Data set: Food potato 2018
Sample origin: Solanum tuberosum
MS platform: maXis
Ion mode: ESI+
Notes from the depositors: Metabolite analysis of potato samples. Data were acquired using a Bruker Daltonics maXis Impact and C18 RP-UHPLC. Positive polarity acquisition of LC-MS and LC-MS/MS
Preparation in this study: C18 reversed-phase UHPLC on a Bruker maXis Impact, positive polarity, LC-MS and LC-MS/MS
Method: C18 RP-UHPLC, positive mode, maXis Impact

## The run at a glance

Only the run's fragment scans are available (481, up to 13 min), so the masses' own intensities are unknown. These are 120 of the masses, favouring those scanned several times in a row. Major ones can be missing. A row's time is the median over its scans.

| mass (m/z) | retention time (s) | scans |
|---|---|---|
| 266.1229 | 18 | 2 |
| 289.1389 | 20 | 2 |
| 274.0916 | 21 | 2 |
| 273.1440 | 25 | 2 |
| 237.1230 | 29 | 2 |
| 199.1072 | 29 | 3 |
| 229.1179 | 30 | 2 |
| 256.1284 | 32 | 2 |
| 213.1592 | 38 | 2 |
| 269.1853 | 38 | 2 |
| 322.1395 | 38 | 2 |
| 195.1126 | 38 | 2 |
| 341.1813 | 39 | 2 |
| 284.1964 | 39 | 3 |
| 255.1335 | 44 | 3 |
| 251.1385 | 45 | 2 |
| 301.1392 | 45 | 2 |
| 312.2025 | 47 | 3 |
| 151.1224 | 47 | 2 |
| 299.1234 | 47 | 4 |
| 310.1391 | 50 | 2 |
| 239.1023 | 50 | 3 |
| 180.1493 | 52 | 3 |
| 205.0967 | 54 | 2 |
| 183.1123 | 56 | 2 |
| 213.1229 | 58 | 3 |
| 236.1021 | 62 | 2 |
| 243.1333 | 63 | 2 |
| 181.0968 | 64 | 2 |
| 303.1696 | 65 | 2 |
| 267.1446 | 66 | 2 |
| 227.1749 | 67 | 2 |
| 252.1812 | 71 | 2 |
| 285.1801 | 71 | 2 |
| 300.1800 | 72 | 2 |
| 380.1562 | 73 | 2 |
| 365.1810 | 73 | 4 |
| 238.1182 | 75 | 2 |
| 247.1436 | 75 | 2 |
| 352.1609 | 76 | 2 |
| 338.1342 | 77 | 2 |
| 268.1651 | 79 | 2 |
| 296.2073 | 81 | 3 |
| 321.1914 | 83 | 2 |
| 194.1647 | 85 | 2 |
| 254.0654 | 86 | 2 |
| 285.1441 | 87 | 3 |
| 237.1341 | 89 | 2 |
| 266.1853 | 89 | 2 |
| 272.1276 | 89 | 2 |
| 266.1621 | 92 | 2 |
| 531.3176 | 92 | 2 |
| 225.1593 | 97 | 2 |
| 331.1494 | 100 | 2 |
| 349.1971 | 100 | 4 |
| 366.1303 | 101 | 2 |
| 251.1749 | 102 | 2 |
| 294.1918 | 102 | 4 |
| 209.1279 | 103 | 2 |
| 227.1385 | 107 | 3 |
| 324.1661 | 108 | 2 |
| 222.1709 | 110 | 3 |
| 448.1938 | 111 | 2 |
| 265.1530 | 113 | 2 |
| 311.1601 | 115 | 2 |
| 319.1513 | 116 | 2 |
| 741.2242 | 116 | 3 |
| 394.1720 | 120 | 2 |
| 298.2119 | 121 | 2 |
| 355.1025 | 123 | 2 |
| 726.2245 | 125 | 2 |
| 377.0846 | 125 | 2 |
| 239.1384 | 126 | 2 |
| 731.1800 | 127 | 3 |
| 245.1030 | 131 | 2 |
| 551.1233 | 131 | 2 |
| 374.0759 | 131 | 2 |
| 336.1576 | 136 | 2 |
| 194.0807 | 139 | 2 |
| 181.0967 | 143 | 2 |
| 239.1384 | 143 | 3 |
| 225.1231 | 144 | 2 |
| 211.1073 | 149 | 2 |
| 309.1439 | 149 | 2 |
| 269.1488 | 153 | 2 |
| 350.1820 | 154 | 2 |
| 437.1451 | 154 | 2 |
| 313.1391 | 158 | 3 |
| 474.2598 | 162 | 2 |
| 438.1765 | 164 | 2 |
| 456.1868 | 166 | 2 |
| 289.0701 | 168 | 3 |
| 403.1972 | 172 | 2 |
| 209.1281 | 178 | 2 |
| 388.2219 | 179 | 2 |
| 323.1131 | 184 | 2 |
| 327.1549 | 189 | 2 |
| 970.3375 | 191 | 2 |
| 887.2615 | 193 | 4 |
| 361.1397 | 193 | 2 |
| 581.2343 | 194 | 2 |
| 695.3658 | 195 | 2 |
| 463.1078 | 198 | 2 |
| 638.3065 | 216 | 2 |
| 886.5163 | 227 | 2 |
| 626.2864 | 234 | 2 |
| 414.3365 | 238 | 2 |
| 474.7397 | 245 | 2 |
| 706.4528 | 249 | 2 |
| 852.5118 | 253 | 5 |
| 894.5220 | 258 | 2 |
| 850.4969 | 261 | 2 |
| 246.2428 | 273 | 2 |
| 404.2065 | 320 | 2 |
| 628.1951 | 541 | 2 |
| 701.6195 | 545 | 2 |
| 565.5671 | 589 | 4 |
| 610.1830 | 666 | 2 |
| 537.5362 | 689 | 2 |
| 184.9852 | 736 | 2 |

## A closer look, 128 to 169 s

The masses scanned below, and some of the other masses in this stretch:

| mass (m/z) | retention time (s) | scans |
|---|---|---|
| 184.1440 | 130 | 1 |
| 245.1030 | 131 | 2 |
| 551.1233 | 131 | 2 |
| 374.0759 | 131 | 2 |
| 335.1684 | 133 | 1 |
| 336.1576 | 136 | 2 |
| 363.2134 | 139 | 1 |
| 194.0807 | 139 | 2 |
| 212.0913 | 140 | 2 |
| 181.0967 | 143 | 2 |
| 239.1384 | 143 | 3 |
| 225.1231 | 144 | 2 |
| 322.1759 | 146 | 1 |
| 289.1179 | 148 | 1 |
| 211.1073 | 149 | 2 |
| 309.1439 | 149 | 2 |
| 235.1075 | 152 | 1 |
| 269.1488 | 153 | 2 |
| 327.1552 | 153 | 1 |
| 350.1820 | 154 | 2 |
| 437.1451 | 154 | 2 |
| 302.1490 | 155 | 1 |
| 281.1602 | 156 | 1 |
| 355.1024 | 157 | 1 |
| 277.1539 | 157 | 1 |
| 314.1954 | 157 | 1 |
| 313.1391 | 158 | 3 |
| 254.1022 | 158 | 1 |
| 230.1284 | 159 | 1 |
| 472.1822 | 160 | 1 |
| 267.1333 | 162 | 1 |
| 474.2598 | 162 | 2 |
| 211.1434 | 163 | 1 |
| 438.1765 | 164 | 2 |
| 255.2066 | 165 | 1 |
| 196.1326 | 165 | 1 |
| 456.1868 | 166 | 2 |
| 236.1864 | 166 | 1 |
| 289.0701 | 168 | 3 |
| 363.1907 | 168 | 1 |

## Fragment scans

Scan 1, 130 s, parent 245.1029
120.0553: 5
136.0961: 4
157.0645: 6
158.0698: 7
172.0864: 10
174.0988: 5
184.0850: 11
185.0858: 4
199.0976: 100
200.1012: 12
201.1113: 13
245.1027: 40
C12H13N4O2+; most likely C12H12N4O2 as [M+H]+. No structure assigned. Estimated probability 0.86.
Fragment ions:
120.0553 C6H6N3+ (loss of C6H7NO2)
158.0698 C9H8N3+ (loss of C3H5NO2)
172.0864 C10H10N3+ (loss of C2H3NO2)
199.0976 C11H11N4+ (loss of CH2O2)
245.1027 precursor

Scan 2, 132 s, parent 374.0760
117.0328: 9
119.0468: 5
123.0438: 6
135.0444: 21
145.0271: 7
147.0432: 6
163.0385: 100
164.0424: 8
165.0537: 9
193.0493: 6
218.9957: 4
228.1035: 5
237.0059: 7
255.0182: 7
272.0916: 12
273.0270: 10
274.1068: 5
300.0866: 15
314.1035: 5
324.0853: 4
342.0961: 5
Probably not a sample metabolite as such: calcium adduct ion, CaC13H20NO9+. Estimated probability 0.59.

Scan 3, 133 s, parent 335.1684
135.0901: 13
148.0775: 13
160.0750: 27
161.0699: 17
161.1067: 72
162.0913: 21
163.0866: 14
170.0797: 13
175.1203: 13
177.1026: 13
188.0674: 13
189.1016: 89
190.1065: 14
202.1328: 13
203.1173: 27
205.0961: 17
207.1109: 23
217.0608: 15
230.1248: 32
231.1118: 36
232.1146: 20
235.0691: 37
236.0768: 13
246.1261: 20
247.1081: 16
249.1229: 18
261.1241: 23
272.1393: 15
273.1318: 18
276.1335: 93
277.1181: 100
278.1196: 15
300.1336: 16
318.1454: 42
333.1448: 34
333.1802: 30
Small ions: 161.1067 C10H13N2+. Ranked ion formulas (unconfirmed): C14H24N4NaO4+, score 0.11.

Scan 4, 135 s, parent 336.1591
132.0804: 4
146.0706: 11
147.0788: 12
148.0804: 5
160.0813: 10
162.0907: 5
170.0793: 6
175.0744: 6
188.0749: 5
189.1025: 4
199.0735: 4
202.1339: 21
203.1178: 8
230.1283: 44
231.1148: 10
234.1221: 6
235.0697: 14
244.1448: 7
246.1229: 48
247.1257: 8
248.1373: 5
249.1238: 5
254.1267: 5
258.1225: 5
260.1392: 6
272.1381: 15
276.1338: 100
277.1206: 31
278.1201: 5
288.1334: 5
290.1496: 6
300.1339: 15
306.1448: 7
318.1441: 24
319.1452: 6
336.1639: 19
Probably not a sample metabolite as such: calcium adduct ion, CaC17H28O4+. Estimated probability 0.67.

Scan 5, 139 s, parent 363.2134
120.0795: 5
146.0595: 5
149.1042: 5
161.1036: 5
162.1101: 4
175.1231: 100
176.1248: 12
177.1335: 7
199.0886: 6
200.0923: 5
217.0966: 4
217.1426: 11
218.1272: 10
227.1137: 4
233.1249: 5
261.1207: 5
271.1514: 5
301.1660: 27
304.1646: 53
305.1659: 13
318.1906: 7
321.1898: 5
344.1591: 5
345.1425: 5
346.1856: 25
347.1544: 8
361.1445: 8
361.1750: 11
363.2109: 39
Neutral losses: NH3 to 346.1856. Ranked ion formulas (unconfirmed): C17H35N2O2S2+, score 0.56. The first would be C17H34N2O2S2 as [M+H]+. Under C17H35N2O2S2+: assigned product ions: 346.1856 C17H32NO2S2+, 321.1898 C16H33O2S2+, 318.1906 C16H32NOS2+, 301.1660 C16H29OS2+, 199.0886 C9H15N2OS+, 175.1231 C11H15N2+, 146.0595 C9H8NO+, 120.0795 C8H10N+.

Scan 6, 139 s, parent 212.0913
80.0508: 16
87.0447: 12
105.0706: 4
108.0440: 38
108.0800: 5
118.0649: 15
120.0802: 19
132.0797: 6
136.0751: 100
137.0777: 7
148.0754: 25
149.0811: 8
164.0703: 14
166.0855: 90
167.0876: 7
C10H14NO4+; most likely C10H13NO4 as [M+H]+. No structure assigned. Estimated probability 0.96.
Fragment ions:
87.0447 C4H7O2+ (loss of C6H7NO2)
105.0706 C8H9+ (loss of C2H5NO4)
108.0440 C6H6NO+ (loss of C4H8O3)
108.0800 C7H10N+ (loss of C3H4O4)
118.0649 C8H8N+ (loss of C2H6O4)
120.0802 C8H10N+ (loss of C2H4O4)
132.0797 C9H10N+ (loss of CH4O4)
136.0751 C8H10NO+ (loss of C2H4O3)
148.0754 C9H10NO+ (loss of CH2O2 + H2O)
164.0703 C9H10NO2+ (loss of CH4O2)
166.0855 C9H12NO2+ (loss of CH2O2)
Possible structures for C10H13NO4 [M+H]+ (probability):
4-[2-formyl-5-(hydroxymethyl)pyrrol-1-yl]butanoic acid, O=Cc1ccc(CO)n1CCCC(=O)O, p=0.33
2-[2-formyl-5-(hydroxymethyl)pyrrol-1-yl]butanoic acid, CCC(C(=O)O)n1c(C=O)ccc1CO, p=0.04
none of these, p=0.63

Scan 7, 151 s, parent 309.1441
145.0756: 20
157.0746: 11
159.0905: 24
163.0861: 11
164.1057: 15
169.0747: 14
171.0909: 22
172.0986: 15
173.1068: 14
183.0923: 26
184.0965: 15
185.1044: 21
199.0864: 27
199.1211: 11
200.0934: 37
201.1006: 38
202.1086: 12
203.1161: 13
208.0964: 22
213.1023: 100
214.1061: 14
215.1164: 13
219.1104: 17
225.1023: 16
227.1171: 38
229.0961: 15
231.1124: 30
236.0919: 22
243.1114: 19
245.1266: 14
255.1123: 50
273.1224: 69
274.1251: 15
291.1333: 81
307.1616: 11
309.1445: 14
C15H21N2O5+; most likely C15H20N2O5 as [M+H]+. No structure assigned. A better scan would help confirm this. Estimated probability 0.77.
Fragment ions:
145.0756 C9H9N2+ (loss of C6H12O5)
157.0746 C10H9N2+ (loss of C5H12O5)
159.0905 C10H11N2+ (loss of C5H10O5)
163.0861 C9H11N2O+ (loss of C6H10O4)
164.1057 C10H14NO+ (loss of C5H7NO4)
169.0747 C11H9N2+
171.0909 C11H11N2+ (loss of C4H10O5)
172.0986 C11H12N2+•
173.1068 C11H13N2+ (loss of C4H8O5)
183.0923 C12H11N2+
184.0965 C9H14NO3+ (loss of C6H7NO2)
199.0864 C12H11N2O+
199.1211 C13H15N2+ (loss of C2H6O5)
200.0934 C12H12N2O+•
201.1006 C12H13N2O+ (loss of C3H8O4)
202.1086 C12H14N2O+•
203.1161 C12H15N2O+ (loss of C3H6O4)
208.0964 C11H14NO3+ (loss of C4H7NO2)
213.1023 C13H13N2O+
215.1164 C13H15N2O+ (loss of C2H6O4)
225.1023 C14H13N2O+
227.1171 C14H15N2O+
229.0961 C13H13N2O2+
231.1124 C13H15N2O2+ (loss of C2H6O3)
236.0919 C12H14NO4+ (loss of C3H7NO)
243.1114 C14H15N2O2+
245.1266 C14H17N2O2+ (loss of CH2O2 + H2O)
255.1123 C15H15N2O2+ (loss of 3 H2O)
273.1224 C15H17N2O3+ (loss of 2 H2O)
291.1333 C15H19N2O4+ (loss of H2O)
309.1445 precursor

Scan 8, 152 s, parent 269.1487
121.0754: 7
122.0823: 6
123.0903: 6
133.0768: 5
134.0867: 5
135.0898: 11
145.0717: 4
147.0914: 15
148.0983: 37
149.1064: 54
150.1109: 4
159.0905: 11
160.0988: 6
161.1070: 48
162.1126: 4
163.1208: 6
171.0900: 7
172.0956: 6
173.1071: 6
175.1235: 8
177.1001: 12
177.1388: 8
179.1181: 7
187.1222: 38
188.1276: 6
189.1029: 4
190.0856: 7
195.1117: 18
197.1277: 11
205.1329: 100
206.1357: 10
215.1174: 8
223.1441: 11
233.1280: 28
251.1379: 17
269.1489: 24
C13H21N2O4+; most likely C13H20N2O4 as [M+H]+. No structure assigned. Estimated probability 0.97.
Fragment ions:
121.0754 C7H9N2+ (loss of C6H12O4)
123.0903 C7H11N2+ (loss of C6H10O4)
133.0768 C8H9N2+ (loss of C5H12O4)
148.0983 C9H12N2+•
149.1064 C9H13N2+ (loss of C4H8O4)
159.0905 C10H11N2+
161.1070 C10H13N2+ (loss of C3H8O4)
172.0956 C8H14NO3+ (loss of C5H7NO)
173.1071 C11H13N2+
175.1235 C11H15N2+ (loss of C2H6O4)
177.1388 C11H17N2+ (loss of C2H4O4)
179.1181 C10H15N2O+ (loss of C3H6O3)
187.1222 C12H15N2+
189.1029 C11H13N2O+
190.0856 C11H12NO2+
195.1117 C10H15N2O2+ (loss of C3H6O2)
197.1277 C10H17N2O2+ (loss of C3H4O2)
205.1329 C12H17N2O+ (loss of CH2O2 + H2O)
215.1174 C13H15N2O+ (loss of 3 H2O)
223.1441 C12H19N2O2+ (loss of CH2O2)
233.1280 C13H17N2O2+ (loss of 2 H2O)
251.1379 C13H19N2O3+ (loss of H2O)
269.1489 precursor

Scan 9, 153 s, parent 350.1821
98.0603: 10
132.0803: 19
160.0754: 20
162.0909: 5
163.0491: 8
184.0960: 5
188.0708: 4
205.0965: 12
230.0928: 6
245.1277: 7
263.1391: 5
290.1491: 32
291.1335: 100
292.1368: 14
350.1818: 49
C16H24N5O4+; most likely C16H23N5O4 as [M+H]+. No structure assigned. Estimated probability 0.81.
Fragment ions:
98.0603 C5H8NO+
132.0803 C9H10N+
160.0754 C10H10NO+ (loss of C6H14N4O3)
162.0909 C10H12NO+ (loss of C6H12N4O3)
163.0491 C8H7N2O2+ (loss of C8H17N3O2)
184.0960 C9H14NO3+ (loss of C7H10N4O)
188.0708 C11H10NO2+ (loss of C5H14N4O2)
205.0965 C11H13N2O2+ (loss of C5H11N3O2)
230.0928 C12H12N3O2+ (loss of C4H12N2O2)
245.1277 C14H17N2O2+ (loss of C2H7N3O2)
263.1391 C14H19N2O3+ (loss of C2H5N3O)
290.1491 C15H20N3O3+ (loss of CH4N2O)
291.1335 C15H19N2O4+ (loss of CH5N3)
350.1818 precursor

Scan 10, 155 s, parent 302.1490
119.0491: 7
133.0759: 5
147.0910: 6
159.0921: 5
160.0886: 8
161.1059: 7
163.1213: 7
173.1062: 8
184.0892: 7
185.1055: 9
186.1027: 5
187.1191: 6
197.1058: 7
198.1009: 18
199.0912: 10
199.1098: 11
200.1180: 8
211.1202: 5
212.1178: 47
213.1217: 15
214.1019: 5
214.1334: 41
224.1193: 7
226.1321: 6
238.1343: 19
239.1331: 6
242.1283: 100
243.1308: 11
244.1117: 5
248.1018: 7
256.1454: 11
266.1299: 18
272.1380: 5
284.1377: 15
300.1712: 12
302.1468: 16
C16H20N3O3+; most likely C16H19N3O3 as [M+H]+. No structure assigned. Estimated probability 0.85.
Fragment ions:
119.0491 C8H7O+ (loss of C8H13N3O2)
133.0759 C8H9N2+ (loss of C8H11NO3)
159.0921 C10H11N2+ (loss of C6H9NO3)
161.1059 C10H13N2+ (loss of C6H7NO3)
173.1062 C11H13N2+ (loss of C5H7NO3)
186.1027 C11H12N3+ (loss of C5H8O3)
197.1058 C13H13N2+ (loss of C3H7NO3)
198.1009 C12H12N3+ (loss of C4H8O3)
199.1098 C12H13N3+•
200.1180 C12H14N3+ (loss of C4H6O3)
212.1178 C13H14N3+ (loss of C3H6O3)
214.1334 C13H16N3+ (loss of C3H4O3)
226.1321 C14H16N3+ (loss of C2H4O3)
238.1343 C15H16N3+ (loss of CH2O2 + H2O)
242.1283 C14H16N3O+ (loss of C2H4O2)
248.1018 C12H14N3O3+ (loss of C4H6)
256.1454 C15H18N3O+ (loss of CH2O2)
266.1299 C16H16N3O+ (loss of 2 H2O)
272.1380 C15H18N3O2+ (loss of CH2O)
284.1377 C16H18N3O2+ (loss of H2O)
302.1468 precursor

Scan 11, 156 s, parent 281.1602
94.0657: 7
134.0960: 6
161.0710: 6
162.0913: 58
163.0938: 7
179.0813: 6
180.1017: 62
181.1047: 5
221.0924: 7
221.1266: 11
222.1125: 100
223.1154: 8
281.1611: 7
Ion C13H21N4O3+; neutral C13H20N4O3, RDBE 6; structure open.
Fragment ions:
94.0657 C6H8N+ (loss of C7H13N3O3)
134.0960 C9H12N+ (loss of C4H9N3O3)
161.0710 C9H9N2O+ (loss of C4H12N2O2)
162.0913 C10H12NO+ (loss of C3H9N3O2)
179.0813 C9H11N2O2+ (loss of C4H10N2O)
180.1017 C10H14NO2+ (loss of C3H7N3O)
221.0924 C11H13N2O3+ (loss of C2H8N2)
221.1266 C12H17N2O2+ (loss of CH4N2O)
222.1125 C12H16NO3+ (loss of CH5N3)
281.1611 precursor

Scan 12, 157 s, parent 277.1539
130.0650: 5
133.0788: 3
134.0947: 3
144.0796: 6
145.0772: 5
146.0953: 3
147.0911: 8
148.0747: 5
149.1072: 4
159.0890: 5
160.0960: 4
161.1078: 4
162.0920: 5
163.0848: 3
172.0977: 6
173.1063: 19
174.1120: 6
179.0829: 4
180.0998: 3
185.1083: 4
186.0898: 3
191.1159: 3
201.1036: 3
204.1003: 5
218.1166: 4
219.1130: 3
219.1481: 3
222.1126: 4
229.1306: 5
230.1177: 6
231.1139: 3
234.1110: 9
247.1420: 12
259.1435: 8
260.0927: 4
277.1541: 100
C15H21N2O3+; most likely C15H20N2O3 as [M+H]+. No structure assigned. Estimated probability 0.70.
Fragment ions:
130.0650 C9H8N+ (loss of C6H13NO3)
144.0796 C10H10N+ (loss of C5H11NO3)
146.0953 C10H12N+ (loss of C5H9NO3)
148.0747 C9H10NO+ (loss of C6H11NO2)
149.1072 C9H13N2+ (loss of C6H8O3)
160.0960 C7H14NO3+ (loss of C8H7N)
161.1078 C10H13N2+ (loss of C5H8O3)
162.0920 C10H12NO+ (loss of C5H9NO2)
173.1063 C11H13N2+ (loss of C4H8O3)
186.0898 C12H12NO+ (loss of C3H9NO2)
204.1003 C12H14NO2+ (loss of C3H7NO)
218.1166 C13H16NO2+ (loss of C2H5NO)
219.1130 C12H15N2O2+ (loss of C3H6O)
219.1481 C13H19N2O+ (loss of C2H2O2)
222.1126 C12H16NO3+ (loss of C3H5N)
230.1177 C14H16NO2+ (loss of CH5NO)
234.1110 C13H16NO3+ (loss of C2H5N)
247.1420 C14H19N2O2+ (loss of CH2O)
259.1435 C15H19N2O2+ (loss of H2O)
277.1541 precursor

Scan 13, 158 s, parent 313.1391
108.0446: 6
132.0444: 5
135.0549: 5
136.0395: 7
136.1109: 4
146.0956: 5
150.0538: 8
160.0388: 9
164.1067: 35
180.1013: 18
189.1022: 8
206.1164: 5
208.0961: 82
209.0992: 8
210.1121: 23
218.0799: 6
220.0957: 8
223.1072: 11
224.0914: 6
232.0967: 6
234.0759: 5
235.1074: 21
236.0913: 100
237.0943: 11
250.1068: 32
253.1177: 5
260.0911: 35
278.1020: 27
C14H21N2O6+; most likely C14H20N2O6 as [M+H]+. No structure assigned. Estimated probability 0.75.
Fragment ions:
108.0446 C6H6NO+
132.0444 C8H6NO+ (loss of C6H15NO5)
135.0549 C7H7N2O+ (loss of C7H14O5)
136.0395 C7H6NO2+ (loss of C7H15NO4)
136.1109 C9H14N+ (loss of C5H7NO6)
146.0956 C10H12N+ (loss of C4H9NO6)
150.0538 C8H8NO2+ (loss of C6H13NO4)
160.0388 C9H6NO2+
164.1067 C10H14NO+ (loss of C4H7NO5)
180.1013 C10H14NO2+ (loss of C4H7NO4)
189.1022 C11H13N2O+ (loss of C3H8O5)
206.1164 C12H16NO2+ (loss of C2H5NO4)
208.0961 C11H14NO3+ (loss of C3H7NO3)
210.1121 C11H16NO3+ (loss of C3H5NO3)
218.0799 C12H12NO3+
220.0957 C12H14NO3+ (loss of C2H7NO3)
223.1072 C11H15N2O3+ (loss of C3H6O3)
224.0914 C11H14NO4+ (loss of C3H7NO2)
232.0967 C13H14NO3+
234.0759 C12H12NO4+
235.1074 C12H15N2O3+ (loss of C2H6O3)
236.0913 C12H14NO4+ (loss of C2H7NO2)
250.1068 C13H16NO4+ (loss of CH5NO2)
253.1177 C12H17N2O4+ (loss of C2H4O2)
260.0911 C14H14NO4+ (loss of 2 H2O + NH3)
278.1020 C14H16NO5+ (loss of H2O + NH3)

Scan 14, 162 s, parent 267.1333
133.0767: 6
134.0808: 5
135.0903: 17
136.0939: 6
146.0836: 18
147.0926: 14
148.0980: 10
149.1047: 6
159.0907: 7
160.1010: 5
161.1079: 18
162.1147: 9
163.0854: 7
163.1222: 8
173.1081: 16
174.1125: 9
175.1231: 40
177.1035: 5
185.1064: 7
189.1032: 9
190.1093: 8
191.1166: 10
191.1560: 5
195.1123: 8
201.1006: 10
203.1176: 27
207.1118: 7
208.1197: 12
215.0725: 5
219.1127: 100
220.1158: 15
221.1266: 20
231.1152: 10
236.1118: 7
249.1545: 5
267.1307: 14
C13H19N2O4+; most likely C13H18N2O4 as [M+H]+. No structure assigned. Estimated probability 0.82. Class: Diazines.
Fragment ions:
133.0767 C8H9N2+ (loss of C5H10O4)
134.0808 C5H12NO3+ (loss of C8H7NO)
146.0836 C9H10N2+•
159.0907 C10H11N2+ (loss of C3H8O4)
161.1079 C10H13N2+ (loss of C3H6O4)
163.0854 C9H11N2O+ (loss of C4H8O3)
163.1222 C10H15N2+ (loss of C3H4O4)
173.1081 C11H13N2+ (loss of C2H6O4)
174.1125 C8H16NO3+ (loss of C5H3NO)
175.1231 C11H15N2+ (loss of C2H4O4)
185.1064 C12H13N2+
191.1166 C11H15N2O+ (loss of C2H4O3)
195.1123 C10H15N2O2+ (loss of C3H4O2)
201.1006 C12H13N2O+
203.1176 C12H15N2O+ (loss of CH2O2 + H2O)
207.1118 C11H15N2O2+ (loss of C2H4O2)
208.1197 C11H16N2O2+•
219.1127 C12H15N2O2+ (loss of CH4O2)
221.1266 C12H17N2O2+ (loss of CH2O2)
267.1307 precursor

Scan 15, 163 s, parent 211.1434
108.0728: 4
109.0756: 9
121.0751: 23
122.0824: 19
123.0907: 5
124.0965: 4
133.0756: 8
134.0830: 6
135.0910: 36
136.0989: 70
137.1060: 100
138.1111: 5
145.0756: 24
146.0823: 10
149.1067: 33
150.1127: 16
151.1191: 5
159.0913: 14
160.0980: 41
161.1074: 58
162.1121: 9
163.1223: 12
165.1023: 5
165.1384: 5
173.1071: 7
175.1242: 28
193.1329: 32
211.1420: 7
C11H19N2O2+; most likely C11H18N2O2 as [M+H]+. No structure assigned. Estimated probability 0.99. Class: Diazines.
Fragment ions:
109.0756 C6H9N2+ (loss of C5H10O2)
121.0751 C7H9N2+ (loss of C4H10O2)
123.0907 C7H11N2+ (loss of C4H8O2)
133.0756 C8H9N2+
136.0989 C8H12N2+•
137.1060 C8H13N2+ (loss of C3H6O2)
145.0756 C9H9N2+
149.1067 C9H13N2+ (loss of C2H6O2)
159.0913 C10H11N2+
161.1074 C10H13N2+
163.1223 C10H15N2+ (loss of CH4O2)
165.1023 C9H13N2O+ (loss of C2H6O)
165.1384 C10H17N2+ (loss of CH2O2)
193.1329 C11H17N2O+ (loss of H2O)
211.1420 precursor

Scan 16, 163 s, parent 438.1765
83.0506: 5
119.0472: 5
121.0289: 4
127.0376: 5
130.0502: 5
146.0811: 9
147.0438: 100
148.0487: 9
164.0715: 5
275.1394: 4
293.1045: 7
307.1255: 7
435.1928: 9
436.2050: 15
C21H28NO9+; most likely C21H24O9 as [M+NH4]+. No structure assigned. A better scan would help confirm this. Estimated probability 0.72.
Fragment ions:
121.0289 C7H5O2+
127.0376 C6H7O3+
147.0438 C9H7O2+

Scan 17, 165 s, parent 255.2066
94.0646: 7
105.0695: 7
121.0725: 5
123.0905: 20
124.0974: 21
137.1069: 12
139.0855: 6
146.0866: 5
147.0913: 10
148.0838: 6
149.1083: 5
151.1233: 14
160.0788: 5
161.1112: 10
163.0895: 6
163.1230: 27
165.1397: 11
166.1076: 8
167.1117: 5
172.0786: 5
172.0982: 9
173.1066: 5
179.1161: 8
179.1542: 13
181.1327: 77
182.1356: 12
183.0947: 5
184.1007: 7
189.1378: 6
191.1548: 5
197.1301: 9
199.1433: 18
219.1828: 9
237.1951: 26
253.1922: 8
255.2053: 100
The ion is C14H27N2O2+. Estimated probability 0.93.
Fragment ions:
94.0646 C6H8N+ (loss of C8H19NO2)
105.0695 C8H9+
123.0905 C7H11N2+ (loss of C7H16O2)
137.1069 C8H13N2+ (loss of C6H14O2)
139.0855 C7H11N2O+ (loss of C7H16O)
151.1233 C9H15N2+ (loss of C5H12O2)
179.1542 C11H19N2+ (loss of C3H8O2)
181.1327 C10H17N2O+ (loss of C4H10O)
189.1378 C12H17N2+
191.1548 C12H19N2+
199.1433 C10H19N2O2+ (loss of C4H8)
237.1951 C14H25N2O+ (loss of H2O)
255.2053 precursor

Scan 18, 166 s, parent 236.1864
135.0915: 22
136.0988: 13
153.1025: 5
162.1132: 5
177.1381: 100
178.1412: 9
C12H22N5+; most likely C12H21N5 as [M+H]+. No structure assigned. Estimated probability 0.97.
Fragment ions:
136.0988 C8H12N2+•
177.1381 C11H17N2+ (loss of CH5N3)

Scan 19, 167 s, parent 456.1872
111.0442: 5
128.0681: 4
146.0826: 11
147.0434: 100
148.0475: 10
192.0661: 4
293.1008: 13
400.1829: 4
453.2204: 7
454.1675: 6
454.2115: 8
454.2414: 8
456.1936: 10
Best ion formula, uncertain: C21H30NO10+. Another ion of the same compound would help confirm this. Estimated probability 0.66.
Fragment ions:
111.0442 C6H7O2+
147.0434 C9H7O2+
192.0661 C10H10NO3+
293.1008 C15H17O6+ (loss of C6H13NO4)

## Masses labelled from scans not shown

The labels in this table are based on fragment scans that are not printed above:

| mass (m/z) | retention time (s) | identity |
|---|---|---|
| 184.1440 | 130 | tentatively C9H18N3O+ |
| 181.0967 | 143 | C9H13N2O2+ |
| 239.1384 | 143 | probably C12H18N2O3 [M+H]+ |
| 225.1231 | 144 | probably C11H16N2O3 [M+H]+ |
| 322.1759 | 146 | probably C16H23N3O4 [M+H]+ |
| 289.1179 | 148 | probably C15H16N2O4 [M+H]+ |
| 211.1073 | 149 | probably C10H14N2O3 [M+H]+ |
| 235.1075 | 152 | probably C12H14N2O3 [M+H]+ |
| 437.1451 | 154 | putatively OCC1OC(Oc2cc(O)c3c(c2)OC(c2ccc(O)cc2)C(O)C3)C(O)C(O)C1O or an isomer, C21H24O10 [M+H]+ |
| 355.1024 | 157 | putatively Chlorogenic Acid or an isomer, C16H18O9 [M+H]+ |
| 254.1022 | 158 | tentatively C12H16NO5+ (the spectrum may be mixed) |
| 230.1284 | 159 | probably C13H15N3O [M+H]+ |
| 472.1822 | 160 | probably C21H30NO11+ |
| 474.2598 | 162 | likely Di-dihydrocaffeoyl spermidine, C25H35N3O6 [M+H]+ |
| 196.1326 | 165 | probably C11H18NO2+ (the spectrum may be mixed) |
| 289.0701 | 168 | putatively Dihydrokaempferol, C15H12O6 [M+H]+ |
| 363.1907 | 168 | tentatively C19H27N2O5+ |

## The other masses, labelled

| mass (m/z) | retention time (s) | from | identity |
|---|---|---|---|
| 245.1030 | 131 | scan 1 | probably C12H12N4O2 [M+H]+ |
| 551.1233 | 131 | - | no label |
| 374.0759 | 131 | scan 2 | probably a calcium adduct ion |
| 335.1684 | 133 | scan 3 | no label |
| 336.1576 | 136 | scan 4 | probably a calcium adduct ion |
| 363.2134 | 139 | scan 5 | no label |
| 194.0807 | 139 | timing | probably [M+H-H2O]+ of the molecule that gives 212.0913 (C10H13NO4) |
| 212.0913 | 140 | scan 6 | probably C10H13NO4 [M+H]+ |
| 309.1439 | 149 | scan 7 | probably C15H20N2O5 [M+H]+ |
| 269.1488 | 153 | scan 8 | probably C13H20N2O4 [M+H]+ |
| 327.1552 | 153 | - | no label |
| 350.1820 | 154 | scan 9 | probably C16H23N5O4 [M+H]+ |
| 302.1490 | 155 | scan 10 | probably C16H19N3O3 [M+H]+ |
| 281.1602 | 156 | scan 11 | C13H21N4O3+ |
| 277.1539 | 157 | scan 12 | probably C15H20N2O3 [M+H]+ |
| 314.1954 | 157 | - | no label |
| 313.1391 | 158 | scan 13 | probably C14H20N2O6 [M+H]+ |
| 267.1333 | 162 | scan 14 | probably C13H18N2O4 [M+H]+ |
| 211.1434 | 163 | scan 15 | probably C11H18N2O2 [M+H]+ |
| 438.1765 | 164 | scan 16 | probably C21H24O9 [M+NH4]+ |
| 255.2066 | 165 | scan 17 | C14H27N2O2+ |
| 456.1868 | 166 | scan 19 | tentatively C21H30NO10+ |
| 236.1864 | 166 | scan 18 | probably C12H21N5 [M+H]+ |

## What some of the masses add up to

- At 140 s, 2 masses probably come from one molecule, C10H13NO4: 212.0913 [M+H]+ and 194.0807 [M+H-H2O]+.